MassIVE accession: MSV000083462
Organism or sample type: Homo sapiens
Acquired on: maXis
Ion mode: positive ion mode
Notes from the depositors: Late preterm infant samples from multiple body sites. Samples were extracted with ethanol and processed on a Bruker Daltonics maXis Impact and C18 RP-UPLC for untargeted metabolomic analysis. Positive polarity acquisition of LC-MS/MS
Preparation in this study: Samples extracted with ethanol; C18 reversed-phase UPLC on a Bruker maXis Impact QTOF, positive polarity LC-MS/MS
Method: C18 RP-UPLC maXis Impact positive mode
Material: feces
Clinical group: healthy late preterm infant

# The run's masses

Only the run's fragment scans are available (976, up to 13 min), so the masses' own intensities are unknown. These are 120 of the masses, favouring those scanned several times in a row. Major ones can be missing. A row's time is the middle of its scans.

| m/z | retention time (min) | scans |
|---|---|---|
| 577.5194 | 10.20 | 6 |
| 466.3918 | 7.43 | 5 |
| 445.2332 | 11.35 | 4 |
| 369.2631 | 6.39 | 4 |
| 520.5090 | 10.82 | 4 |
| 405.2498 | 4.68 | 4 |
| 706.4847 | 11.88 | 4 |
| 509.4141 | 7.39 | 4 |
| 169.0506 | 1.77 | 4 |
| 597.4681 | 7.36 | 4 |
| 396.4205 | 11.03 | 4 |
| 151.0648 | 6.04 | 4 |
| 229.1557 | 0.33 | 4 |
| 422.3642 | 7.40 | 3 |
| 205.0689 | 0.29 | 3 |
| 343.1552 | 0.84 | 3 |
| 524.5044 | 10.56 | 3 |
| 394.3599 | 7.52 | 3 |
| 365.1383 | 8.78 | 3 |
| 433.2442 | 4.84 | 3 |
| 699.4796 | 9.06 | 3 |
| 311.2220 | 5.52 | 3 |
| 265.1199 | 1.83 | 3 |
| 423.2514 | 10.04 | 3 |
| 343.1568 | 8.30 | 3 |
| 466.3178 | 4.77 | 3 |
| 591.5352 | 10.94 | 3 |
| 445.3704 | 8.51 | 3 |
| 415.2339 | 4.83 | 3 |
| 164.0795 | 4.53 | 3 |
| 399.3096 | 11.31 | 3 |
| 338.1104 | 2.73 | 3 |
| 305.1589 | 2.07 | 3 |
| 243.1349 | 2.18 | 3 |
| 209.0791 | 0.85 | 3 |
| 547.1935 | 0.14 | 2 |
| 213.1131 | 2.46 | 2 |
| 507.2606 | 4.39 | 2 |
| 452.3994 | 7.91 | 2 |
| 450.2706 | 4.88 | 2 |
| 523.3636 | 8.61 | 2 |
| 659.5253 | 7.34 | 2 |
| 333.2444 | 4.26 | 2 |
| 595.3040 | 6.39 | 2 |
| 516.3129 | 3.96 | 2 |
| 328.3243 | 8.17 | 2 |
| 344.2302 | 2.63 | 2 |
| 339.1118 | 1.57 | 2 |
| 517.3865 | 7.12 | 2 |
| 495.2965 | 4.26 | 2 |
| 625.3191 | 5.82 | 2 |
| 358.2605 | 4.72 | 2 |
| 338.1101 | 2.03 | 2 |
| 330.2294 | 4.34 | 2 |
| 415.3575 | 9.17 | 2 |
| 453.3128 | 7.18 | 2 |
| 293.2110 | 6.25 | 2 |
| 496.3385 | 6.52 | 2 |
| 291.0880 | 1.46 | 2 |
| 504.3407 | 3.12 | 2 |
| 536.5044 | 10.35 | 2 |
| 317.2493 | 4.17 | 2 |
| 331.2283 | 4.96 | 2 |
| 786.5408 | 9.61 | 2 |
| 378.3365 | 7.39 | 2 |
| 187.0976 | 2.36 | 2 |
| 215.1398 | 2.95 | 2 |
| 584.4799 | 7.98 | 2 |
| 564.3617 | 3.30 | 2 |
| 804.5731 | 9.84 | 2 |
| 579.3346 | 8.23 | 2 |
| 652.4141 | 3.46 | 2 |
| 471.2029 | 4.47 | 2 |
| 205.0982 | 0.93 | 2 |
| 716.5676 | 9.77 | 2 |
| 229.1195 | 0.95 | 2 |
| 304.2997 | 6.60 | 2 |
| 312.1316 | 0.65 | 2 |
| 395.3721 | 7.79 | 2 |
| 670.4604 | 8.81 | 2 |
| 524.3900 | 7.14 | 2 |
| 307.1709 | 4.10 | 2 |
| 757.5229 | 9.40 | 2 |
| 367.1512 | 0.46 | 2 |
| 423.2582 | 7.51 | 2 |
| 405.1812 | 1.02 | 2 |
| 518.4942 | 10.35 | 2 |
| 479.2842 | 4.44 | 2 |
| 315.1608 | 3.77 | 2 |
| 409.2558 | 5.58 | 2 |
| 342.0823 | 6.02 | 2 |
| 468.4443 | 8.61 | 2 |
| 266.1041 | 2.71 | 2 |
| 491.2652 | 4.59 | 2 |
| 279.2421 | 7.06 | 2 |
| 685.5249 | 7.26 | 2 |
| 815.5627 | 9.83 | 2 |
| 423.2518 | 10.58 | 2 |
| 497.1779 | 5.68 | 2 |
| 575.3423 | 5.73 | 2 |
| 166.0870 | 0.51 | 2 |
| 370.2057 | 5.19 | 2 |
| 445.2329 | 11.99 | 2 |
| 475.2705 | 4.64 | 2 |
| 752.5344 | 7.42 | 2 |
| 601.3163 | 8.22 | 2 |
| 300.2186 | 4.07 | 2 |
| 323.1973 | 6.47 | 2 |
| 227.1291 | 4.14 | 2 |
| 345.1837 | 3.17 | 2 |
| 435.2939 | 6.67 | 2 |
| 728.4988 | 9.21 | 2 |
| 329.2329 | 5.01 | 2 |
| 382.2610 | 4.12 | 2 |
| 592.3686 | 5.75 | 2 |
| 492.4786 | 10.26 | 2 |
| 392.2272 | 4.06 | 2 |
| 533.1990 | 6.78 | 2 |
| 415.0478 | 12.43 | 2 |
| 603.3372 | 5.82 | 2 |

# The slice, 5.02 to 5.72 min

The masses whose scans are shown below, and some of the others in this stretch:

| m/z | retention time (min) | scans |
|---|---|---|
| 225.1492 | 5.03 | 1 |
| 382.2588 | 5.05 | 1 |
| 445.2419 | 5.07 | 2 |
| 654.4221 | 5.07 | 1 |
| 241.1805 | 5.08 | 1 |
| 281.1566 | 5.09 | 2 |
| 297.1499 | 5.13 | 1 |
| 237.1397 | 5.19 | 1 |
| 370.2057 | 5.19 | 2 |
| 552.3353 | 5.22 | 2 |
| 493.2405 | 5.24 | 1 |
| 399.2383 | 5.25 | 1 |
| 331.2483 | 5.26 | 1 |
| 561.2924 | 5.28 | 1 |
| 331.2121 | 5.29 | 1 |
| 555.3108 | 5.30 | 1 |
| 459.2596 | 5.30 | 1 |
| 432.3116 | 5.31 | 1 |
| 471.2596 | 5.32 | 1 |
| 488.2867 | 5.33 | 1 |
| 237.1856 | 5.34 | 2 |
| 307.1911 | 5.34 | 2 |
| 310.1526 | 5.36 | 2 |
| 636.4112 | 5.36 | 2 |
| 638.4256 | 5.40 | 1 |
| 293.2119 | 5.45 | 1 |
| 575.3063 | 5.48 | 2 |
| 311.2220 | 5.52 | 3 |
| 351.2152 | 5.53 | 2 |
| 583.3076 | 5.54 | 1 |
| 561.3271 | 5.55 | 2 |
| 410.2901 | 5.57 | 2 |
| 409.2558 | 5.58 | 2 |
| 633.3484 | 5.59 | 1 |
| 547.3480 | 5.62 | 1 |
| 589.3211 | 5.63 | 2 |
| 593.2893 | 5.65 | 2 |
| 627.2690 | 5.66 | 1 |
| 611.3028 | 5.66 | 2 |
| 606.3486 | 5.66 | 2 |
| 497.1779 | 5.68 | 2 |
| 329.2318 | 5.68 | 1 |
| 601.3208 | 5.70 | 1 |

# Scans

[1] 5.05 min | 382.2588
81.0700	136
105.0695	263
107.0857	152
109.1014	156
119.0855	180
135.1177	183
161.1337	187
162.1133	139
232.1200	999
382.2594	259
Tentatively the lipid CAR 14:3;O (C21H35NO5, [M+H]+).
Peak assignments:
- 382.2594 C21H36NO5+ precursor
- 232.1200 C10H18NO5+
- 162.1133 C7H16NO3+
- 161.1337 C12H17+
- 135.1177 C10H15+
- 119.0855 C9H11+
- 109.1014 C8H13+
- 107.0857 C8H11+
- 105.0695 C8H9+
- 81.0700 C6H9+

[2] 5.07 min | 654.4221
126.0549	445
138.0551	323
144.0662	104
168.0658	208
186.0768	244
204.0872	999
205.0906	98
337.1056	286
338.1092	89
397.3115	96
Ion C35H60NO10+, likely [M+H]+ of C35H59NO10; structure open. Class: Steroids and steroid derivatives.
Structure candidates for C35H59NO10 [M+H]+, most likely first:
- CC(=O)NC1C(OC2CC3CC(O)CCC3(C)C3CC(O)C4(C)C(C(C)CCCC(C)C(=O)O)CCC4C23)OC(CO)C(O)C1O (in silico): 0.07
- CC(=O)NC1C(OC2CCC3(C)C(C2)CC(O)C2C3CC(O)C3(C)C(C(C)CCCC(C)C(=O)O)CCC23)OC(CO)C(O)C1O (in silico): 0.05
- CC(=O)NC1C(OC2CC3C(C(O)CC4CC(O)CCC43C)C3CCC(C(C)CCCC(C)C(=O)O)C23C)OC(CO)C(O)C1O (in silico): 0.05
- other: 0.83
Peak assignments:
- 397.3115 C27H41O2+
- 337.1056 C20H17O5+
- 204.0872 C8H14NO5+
- 186.0768 C8H12NO4+
- 168.0658 C8H10NO3+
- 144.0662 C6H10NO3+
- 138.0551 C7H8NO2+
- 126.0549 C6H8NO2+

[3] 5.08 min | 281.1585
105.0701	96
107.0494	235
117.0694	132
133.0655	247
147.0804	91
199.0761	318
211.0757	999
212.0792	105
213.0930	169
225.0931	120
Low-mass fragments fit 105.0701 C8H9+. No confident formula. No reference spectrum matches.

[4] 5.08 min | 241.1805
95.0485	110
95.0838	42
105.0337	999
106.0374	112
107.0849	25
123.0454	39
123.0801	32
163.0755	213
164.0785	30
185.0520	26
Candidate ion formulas, none certain: C14H25O3+, score 0.60. Assuming C14H25O3+: peaks explained: 105.0337 C7H5O+, 95.0485 C6H7O+. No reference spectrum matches.

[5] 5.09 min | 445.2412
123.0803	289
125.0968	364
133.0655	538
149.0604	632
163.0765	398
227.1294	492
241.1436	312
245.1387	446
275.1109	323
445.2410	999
Candidate ion formulas, none certain: C20H38NaO9+, score 0.12. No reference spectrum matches.

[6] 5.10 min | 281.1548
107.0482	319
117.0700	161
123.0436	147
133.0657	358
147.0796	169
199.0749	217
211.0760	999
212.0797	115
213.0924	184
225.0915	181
Ion C19H21O2+, likely [M+H]+ of C19H20O2; structure open.
Structure candidates, most likely first:
- Oc1ccc2cc1Oc1ccc(cc1)CCCC=CCC2 as [M+H]+: 0.45
- Acerogenin B, Oc1ccc2cc1Oc1ccc(cc1)CCCCC(O)CC2 as [M+H-H2O]+: 0.03
- other: 0.52
Peak assignments:
- 225.0915 C15H13O2+
- 213.0924 C14H13O2+
- 211.0760 C14H11O2+
- 199.0749 C13H11O2+
- 147.0796 C10H11O+
- 133.0657 C9H9O+
- 123.0436 C7H7O2+
- 117.0700 C9H9+
- 107.0482 C7H7O+

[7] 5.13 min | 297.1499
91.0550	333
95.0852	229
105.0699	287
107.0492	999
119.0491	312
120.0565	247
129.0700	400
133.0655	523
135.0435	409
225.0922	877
Tentative composition C19H21O3+.
Peak assignments:
- 225.0922 C15H13O2+
- 135.0435 C8H7O2+
- 133.0655 C9H9O+
- 129.0700 C10H9+
- 119.0491 C8H7O+
- 107.0492 C7H7O+
- 105.0699 C8H9+
- 95.0852 C7H11+
- 91.0550 C7H7+

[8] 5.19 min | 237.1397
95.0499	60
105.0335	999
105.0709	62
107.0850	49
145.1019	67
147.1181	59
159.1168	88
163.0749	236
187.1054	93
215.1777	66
Low-mass fragments fit 147.1181 C11H15+, 145.1019 C11H13+, 105.0709 C8H9+. No confident formula. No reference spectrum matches.

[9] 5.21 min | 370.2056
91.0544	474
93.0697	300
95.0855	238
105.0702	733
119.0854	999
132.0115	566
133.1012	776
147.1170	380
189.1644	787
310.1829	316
Ion C19H32NO4S+, likely [M+H]+ of C19H31NO4S; structure open.
Peak assignments:
- 310.1829 C17H28NO2S+
- 189.1644 C14H21+
- 147.1170 C11H15+
- 133.1012 C10H13+
- 132.0115 C4H6NO2S+
- 119.0854 C9H11+
- 105.0702 C8H9+
- 95.0855 C7H11+
- 93.0697 C7H9+
- 91.0544 C7H7+

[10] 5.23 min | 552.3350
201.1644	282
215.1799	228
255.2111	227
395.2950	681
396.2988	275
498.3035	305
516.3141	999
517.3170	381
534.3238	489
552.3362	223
Tentative composition C30H50NO6S+. This scan alone may not settle the call.
Peak assignments:
- 552.3362 C30H50NO6S+ precursor
- 534.3238 C30H48NO5S+
- 516.3141 C30H46NO4S+
- 498.3035 C30H44NO3S+
- 255.2111 C19H27+
- 215.1799 C16H23+
- 201.1644 C15H21+

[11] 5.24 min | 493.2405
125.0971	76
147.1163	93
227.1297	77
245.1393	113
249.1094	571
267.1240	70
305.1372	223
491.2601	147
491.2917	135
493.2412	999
Ion C24H38NaO9+, likely [M+Na]+ of C24H38O9; structure open. This scan alone may not settle the call.
Peak assignments:
- 493.2412 C24H38NaO9+ precursor
- 267.1240 C14H19O5+
- 249.1094 C12H18NaO4+
- 245.1393 C12H21O5+
- 227.1297 C12H19O4+
- 125.0971 C8H13O+

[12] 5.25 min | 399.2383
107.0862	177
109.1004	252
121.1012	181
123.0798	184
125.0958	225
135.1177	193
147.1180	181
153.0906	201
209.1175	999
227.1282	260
Tentative composition C19H36NaO7+. Another ion of the same compound would help confirm this.
Peak assignments:
- 209.1175 C12H17O3+
- 153.0906 C9H13O2+
- 147.1180 C11H15+
- 135.1177 C10H15+
- 125.0958 C8H13O+
- 121.1012 C9H13+
- 107.0862 C8H11+

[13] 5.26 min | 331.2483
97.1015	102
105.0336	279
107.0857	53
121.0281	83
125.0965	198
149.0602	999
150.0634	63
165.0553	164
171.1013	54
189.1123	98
Ion C18H35O5+, likely [M+H]+ of C18H34O5; structure open.
Peak assignments:
- 189.1123 C9H17O4+
- 171.1013 C9H15O3+
- 149.0602 C9H9O2+
- 125.0965 C8H13O+
- 121.0281 C7H5O2+
- 107.0857 C8H11+
- 105.0336 C7H5O+
- 97.1015 C7H13+

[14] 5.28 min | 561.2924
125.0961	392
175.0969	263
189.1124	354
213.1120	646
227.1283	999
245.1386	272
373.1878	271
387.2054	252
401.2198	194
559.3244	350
Tentative composition C27H45O12+.
Peak assignments:
- 401.2198 C20H33O8+
- 387.2054 C19H31O8+
- 373.1878 C18H29O8+
- 245.1386 C12H21O5+
- 227.1283 C12H19O4+
- 213.1120 C11H17O4+
- 189.1124 C9H17O4+
- 175.0969 C8H15O4+
- 125.0961 C8H13O+

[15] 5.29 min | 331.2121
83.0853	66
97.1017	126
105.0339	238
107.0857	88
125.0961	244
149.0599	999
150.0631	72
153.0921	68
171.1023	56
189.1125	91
Tentative composition C13H27N6O4+. The call may need more than this one scan.
Peak assignments:
- 171.1023 C9H15O3+
- 153.0921 C9H13O2+
- 149.0599 C9H9O2+
- 125.0961 C8H13O+
- 107.0857 C8H11+
- 105.0339 C7H5O+
- 97.1017 C7H13+
- 83.0853 C6H11+

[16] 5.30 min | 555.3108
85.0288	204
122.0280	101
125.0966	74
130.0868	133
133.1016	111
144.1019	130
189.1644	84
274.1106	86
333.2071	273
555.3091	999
Low-mass fragments fit 133.1016 C10H13+, 85.0288 C4H5O2+. No confident formula. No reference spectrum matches.

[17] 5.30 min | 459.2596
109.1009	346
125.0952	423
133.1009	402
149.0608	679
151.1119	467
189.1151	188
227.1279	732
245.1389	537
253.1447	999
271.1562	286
Tentative composition C23H39O9+. This scan alone may not settle the call.
Peak assignments:
- 271.1562 C14H23O5+
- 253.1447 C14H21O4+
- 245.1389 C12H21O5+
- 227.1279 C12H19O4+
- 151.1119 C10H15O+
- 149.0608 C9H9O2+
- 133.1009 C10H13+
- 125.0952 C8H13O+
- 109.1009 C8H13+

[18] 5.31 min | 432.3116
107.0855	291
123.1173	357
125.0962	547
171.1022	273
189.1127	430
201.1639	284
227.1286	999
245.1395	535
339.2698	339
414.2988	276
Ion formula C26H42NO4+; adduct and structure open. Class: Steroids and steroid derivatives.
Peak assignments:
- 414.2988 C26H40NO3+
- 339.2698 C24H35O+
- 227.1286 C12H19O4+
- 201.1639 C15H21+
- 189.1127 C9H17O4+
- 171.1022 C9H15O3+
- 125.0962 C8H13O+
- 123.1173 C9H15+
- 107.0855 C8H11+

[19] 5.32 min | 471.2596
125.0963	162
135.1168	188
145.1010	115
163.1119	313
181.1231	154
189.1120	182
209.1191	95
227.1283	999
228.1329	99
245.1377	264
Comes out with scan 11, and together they fit one molecule, C24H38O9, as [M+Na]+ there and [M+H]+ here. So this ion is probably C24H39O9+.
Peak assignments:
- 245.1377 C12H21O5+
- 227.1283 C12H19O4+
- 209.1191 C12H17O3+
- 189.1120 C9H17O4+
- 181.1231 C11H17O2+
- 163.1119 C11H15O+
- 145.1010 C11H13+
- 135.1168 C10H15+
- 125.0963 C8H13O+

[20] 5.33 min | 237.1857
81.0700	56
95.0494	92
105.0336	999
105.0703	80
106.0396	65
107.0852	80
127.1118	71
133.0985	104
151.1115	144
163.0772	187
Ion C15H25O2+, likely [M+H]+ of C15H24O2; structure open. This scan alone may not settle the call.
Peak assignments:
- 151.1115 C10H15O+
- 127.1118 C8H15O+
- 107.0852 C8H11+
- 105.0703 C8H9+
- 105.0336 C7H5O+
- 95.0494 C6H7O+
- 81.0700 C6H9+

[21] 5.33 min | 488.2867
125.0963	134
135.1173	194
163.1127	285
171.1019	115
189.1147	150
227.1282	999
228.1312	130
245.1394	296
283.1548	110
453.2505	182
Tentative composition C24H42NO9+. Another ion of the same compound would help confirm this.
Peak assignments:
- 453.2505 C24H37O8+
- 283.1548 C15H23O5+
- 245.1394 C12H21O5+
- 227.1282 C12H19O4+
- 171.1019 C9H15O3+
- 163.1127 C11H15O+
- 135.1173 C10H15+
- 125.0963 C8H13O+

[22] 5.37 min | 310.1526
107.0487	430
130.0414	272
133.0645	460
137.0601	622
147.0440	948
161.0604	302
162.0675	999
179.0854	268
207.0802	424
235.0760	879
Probably not a sample metabolite as such: calcium adduct ion, CaC12H30O4S+.

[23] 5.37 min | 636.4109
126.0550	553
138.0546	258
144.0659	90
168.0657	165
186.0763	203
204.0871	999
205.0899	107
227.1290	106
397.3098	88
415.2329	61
Low-mass fragments fit 144.0659 C6H10NO3+. No confident formula. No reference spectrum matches.

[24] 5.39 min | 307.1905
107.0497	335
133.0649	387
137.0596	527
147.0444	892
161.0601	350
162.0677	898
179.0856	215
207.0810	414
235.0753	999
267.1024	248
Tentative composition C18H27O4+. This scan alone may not settle the call.
Peak assignments:
- 161.0601 C10H9O2+
- 147.0444 C9H7O2+
- 137.0596 C8H9O2+
- 133.0649 C9H9O+
- 107.0497 C7H7O+

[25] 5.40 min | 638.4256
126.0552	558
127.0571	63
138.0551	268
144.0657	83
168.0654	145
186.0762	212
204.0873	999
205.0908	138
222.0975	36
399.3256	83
Ion C35H60NO9+, likely [M+H]+ of C35H59NO9; structure open.
Structure candidates for C35H59NO9 [M+H]+, most likely first:
- CC(=O)NC1C(OC2CC3CC(O)CCC3(C)C3CCC4(C)C(C(C)CCCC(C)C(=O)O)CCC4C23)OC(CO)C(O)C1O (in silico): 0.09
- CC(=O)NC1C(OC2CCC3(C)C(C2)CC(O)C2C3CCC3(C)C(C(C)CCCC(C)C(=O)O)CCC23)OC(CO)C(O)C1O (in silico): 0.03
- other: 0.88
Peak assignments:
- 399.3256 C27H43O2+
- 204.0873 C8H14NO5+
- 186.0762 C8H12NO4+
- 168.0654 C8H10NO3+
- 144.0657 C6H10NO3+
- 138.0551 C7H8NO2+
- 126.0552 C6H8NO2+

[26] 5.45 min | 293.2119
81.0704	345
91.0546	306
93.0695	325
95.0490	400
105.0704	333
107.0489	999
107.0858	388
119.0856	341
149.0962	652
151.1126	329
Ion formula C18H29O3+; adduct and structure open.
Peak assignments:
- 151.1126 C10H15O+
- 149.0962 C10H13O+
- 119.0856 C9H11+
- 107.0858 C8H11+
- 107.0489 C7H7O+
- 105.0704 C8H9+
- 95.0490 C6H7O+
- 93.0695 C7H9+
- 91.0546 C7H7+
- 81.0704 C6H9+

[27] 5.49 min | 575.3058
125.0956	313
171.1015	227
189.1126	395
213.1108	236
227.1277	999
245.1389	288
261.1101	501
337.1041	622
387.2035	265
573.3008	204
Tentative composition C28H47O12+.
Peak assignments:
- 387.2035 C19H31O8+
- 245.1389 C12H21O5+
- 227.1277 C12H19O4+
- 213.1108 C11H17O4+
- 189.1126 C9H17O4+
- 171.1015 C9H15O3+
- 125.0956 C8H13O+

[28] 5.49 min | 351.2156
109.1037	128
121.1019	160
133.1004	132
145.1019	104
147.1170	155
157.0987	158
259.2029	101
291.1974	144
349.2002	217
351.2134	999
Low-mass fragments fit 145.1019 C11H13+, 121.1019 C9H13+. Candidate ion formulas, none certain: C18H32NaO5+, score 0.09. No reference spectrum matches.

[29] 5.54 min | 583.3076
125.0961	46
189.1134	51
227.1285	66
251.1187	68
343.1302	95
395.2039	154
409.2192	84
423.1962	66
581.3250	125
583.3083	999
Tentative composition C28H48NaO11+. This scan alone may not settle the call.
Peak assignments:
- 583.3083 C28H48NaO11+ precursor
- 423.1962 C20H32NaO8+
- 227.1285 C12H19O4+
- 189.1134 C9H17O4+
- 125.0961 C8H13O+

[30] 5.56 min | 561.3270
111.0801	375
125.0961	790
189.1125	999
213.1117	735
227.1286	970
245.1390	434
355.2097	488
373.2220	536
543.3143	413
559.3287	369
Tentative composition C28H49O11+.
Peak assignments:
- 543.3143 C28H47O10+
- 373.2220 C19H33O7+
- 355.2097 C19H31O6+
- 245.1390 C12H21O5+
- 227.1286 C12H19O4+
- 213.1117 C11H17O4+
- 189.1125 C9H17O4+
- 125.0961 C8H13O+
- 111.0801 C7H11O+

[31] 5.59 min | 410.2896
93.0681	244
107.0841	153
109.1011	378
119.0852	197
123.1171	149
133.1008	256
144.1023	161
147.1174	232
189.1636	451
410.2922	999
Ion C23H40NO5+, likely [M+H]+ of C23H39NO5; structure open.
Peak assignments:
- 410.2922 C23H40NO5+ precursor
- 189.1636 C14H21+
- 147.1174 C11H15+
- 144.1023 C7H14NO2+
- 133.1008 C10H13+
- 123.1171 C9H15+
- 119.0852 C9H11+
- 109.1011 C8H13+

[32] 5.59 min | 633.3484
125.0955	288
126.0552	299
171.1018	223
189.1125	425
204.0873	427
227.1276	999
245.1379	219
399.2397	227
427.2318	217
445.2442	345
Tentative composition C31H53O13+.
Peak assignments:
- 445.2442 C22H37O9+
- 427.2318 C22H35O8+
- 399.2397 C21H35O7+
- 245.1379 C12H21O5+
- 227.1276 C12H19O4+
- 189.1125 C9H17O4+
- 171.1018 C9H15O3+
- 125.0955 C8H13O+

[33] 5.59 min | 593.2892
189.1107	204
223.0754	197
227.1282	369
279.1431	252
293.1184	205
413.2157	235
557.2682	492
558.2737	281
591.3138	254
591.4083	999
Mass differences fit 2 H2O to 557.2682. No confident formula. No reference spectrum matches.

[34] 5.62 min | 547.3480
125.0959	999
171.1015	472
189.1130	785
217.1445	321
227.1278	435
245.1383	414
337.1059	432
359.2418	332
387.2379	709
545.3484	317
Ion C28H51O10+, likely [M+H]+ of C28H50O10; structure open. This scan alone may not settle the call.
Peak assignments:
- 387.2379 C20H35O7+
- 359.2418 C19H35O6+
- 245.1383 C12H21O5+
- 227.1278 C12H19O4+
- 217.1445 C11H21O4+
- 189.1130 C9H17O4+
- 171.1015 C9H15O3+
- 125.0959 C8H13O+

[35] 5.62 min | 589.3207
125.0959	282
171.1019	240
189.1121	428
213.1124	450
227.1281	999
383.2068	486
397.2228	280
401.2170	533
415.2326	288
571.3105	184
Tentative composition C29H49O12+.
Peak assignments:
- 571.3105 C29H47O11+
- 415.2326 C21H35O8+
- 401.2170 C20H33O8+
- 397.2228 C21H33O7+
- 383.2068 C20H31O7+
- 227.1281 C12H19O4+
- 213.1124 C11H17O4+
- 189.1121 C9H17O4+
- 171.1019 C9H15O3+
- 125.0959 C8H13O+

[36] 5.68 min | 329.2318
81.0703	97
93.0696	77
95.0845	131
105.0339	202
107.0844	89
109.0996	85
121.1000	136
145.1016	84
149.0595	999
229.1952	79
Ion formula C18H33O5+; adduct and structure open. Another ion of the same compound would help confirm this.
Peak assignments:
- 229.1952 C17H25+
- 149.0595 C9H9O2+
- 145.1016 C11H13+
- 121.1000 C9H13+
- 107.0844 C8H11+
- 105.0339 C7H5O+
- 95.0845 C7H11+
- 93.0696 C7H9+
- 81.0703 C6H9+

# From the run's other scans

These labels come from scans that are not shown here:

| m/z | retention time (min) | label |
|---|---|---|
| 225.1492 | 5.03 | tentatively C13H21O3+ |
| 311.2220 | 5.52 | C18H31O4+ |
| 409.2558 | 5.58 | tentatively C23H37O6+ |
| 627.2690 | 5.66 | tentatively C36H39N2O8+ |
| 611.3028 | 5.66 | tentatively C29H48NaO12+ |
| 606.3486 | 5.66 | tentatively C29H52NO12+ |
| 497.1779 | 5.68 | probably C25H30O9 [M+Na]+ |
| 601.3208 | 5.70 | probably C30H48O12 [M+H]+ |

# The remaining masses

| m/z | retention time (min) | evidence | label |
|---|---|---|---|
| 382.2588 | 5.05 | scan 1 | tentatively CAR 14:3;O, C21H35NO5 [M+H]+ |
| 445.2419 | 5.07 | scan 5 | no label |
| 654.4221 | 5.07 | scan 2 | probably C35H59NO10 [M+H]+ |
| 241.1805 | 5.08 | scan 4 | no label |
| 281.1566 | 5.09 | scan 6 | probably C19H20O2 [M+H]+ |
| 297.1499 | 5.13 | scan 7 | tentatively C19H21O3+ |
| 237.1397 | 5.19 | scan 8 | no label |
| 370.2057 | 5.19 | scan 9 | probably C19H31NO4S [M+H]+ |
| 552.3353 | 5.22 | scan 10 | tentatively C30H50NO6S+ |
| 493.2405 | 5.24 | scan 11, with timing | probably [M+Na]+ of the molecule that gives 471.2596 (C24H38O9) |
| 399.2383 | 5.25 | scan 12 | tentatively C19H36NaO7+ |
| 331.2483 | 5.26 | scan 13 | probably C18H34O5 [M+H]+ |
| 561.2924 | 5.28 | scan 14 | tentatively C27H45O12+ |
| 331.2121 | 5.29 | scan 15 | tentatively C13H27N6O4+ |
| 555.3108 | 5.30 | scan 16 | no label |
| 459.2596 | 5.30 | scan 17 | tentatively C23H39O9+ |
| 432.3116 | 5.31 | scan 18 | C26H42NO4+ |
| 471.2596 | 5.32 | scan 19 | probably C24H38O9 [M+H]+ |
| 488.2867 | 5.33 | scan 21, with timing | probably [M+NH4]+ of the molecule that gives 471.2596 (C24H38O9) |
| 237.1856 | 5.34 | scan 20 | probably C15H24O2 [M+H]+ |
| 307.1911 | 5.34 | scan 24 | tentatively C18H27O4+ |
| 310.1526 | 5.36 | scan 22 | probably a calcium adduct ion |
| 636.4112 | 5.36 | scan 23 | no label |
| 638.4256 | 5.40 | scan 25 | probably C35H59NO9 [M+H]+ |
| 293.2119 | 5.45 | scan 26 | C18H29O3+ |
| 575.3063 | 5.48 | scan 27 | tentatively C28H47O12+ |
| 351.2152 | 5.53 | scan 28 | no label |
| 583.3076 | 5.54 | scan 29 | tentatively C28H48NaO11+ |
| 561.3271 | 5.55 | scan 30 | tentatively C28H49O11+ |
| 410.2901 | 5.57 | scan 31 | probably C23H39NO5 [M+H]+ |
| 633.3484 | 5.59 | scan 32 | tentatively C31H53O13+ |
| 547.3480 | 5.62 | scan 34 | probably C28H50O10 [M+H]+ |
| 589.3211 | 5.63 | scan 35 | tentatively C29H49O12+ |
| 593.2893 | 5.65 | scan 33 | no label |
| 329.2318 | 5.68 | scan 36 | probably C18H33O5+ |

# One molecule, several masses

- At 5.32 min, 3 masses probably come from one molecule, C24H38O9: 471.2596 [M+H]+, 493.2405 [M+Na]+ and 488.2867 [M+NH4]+.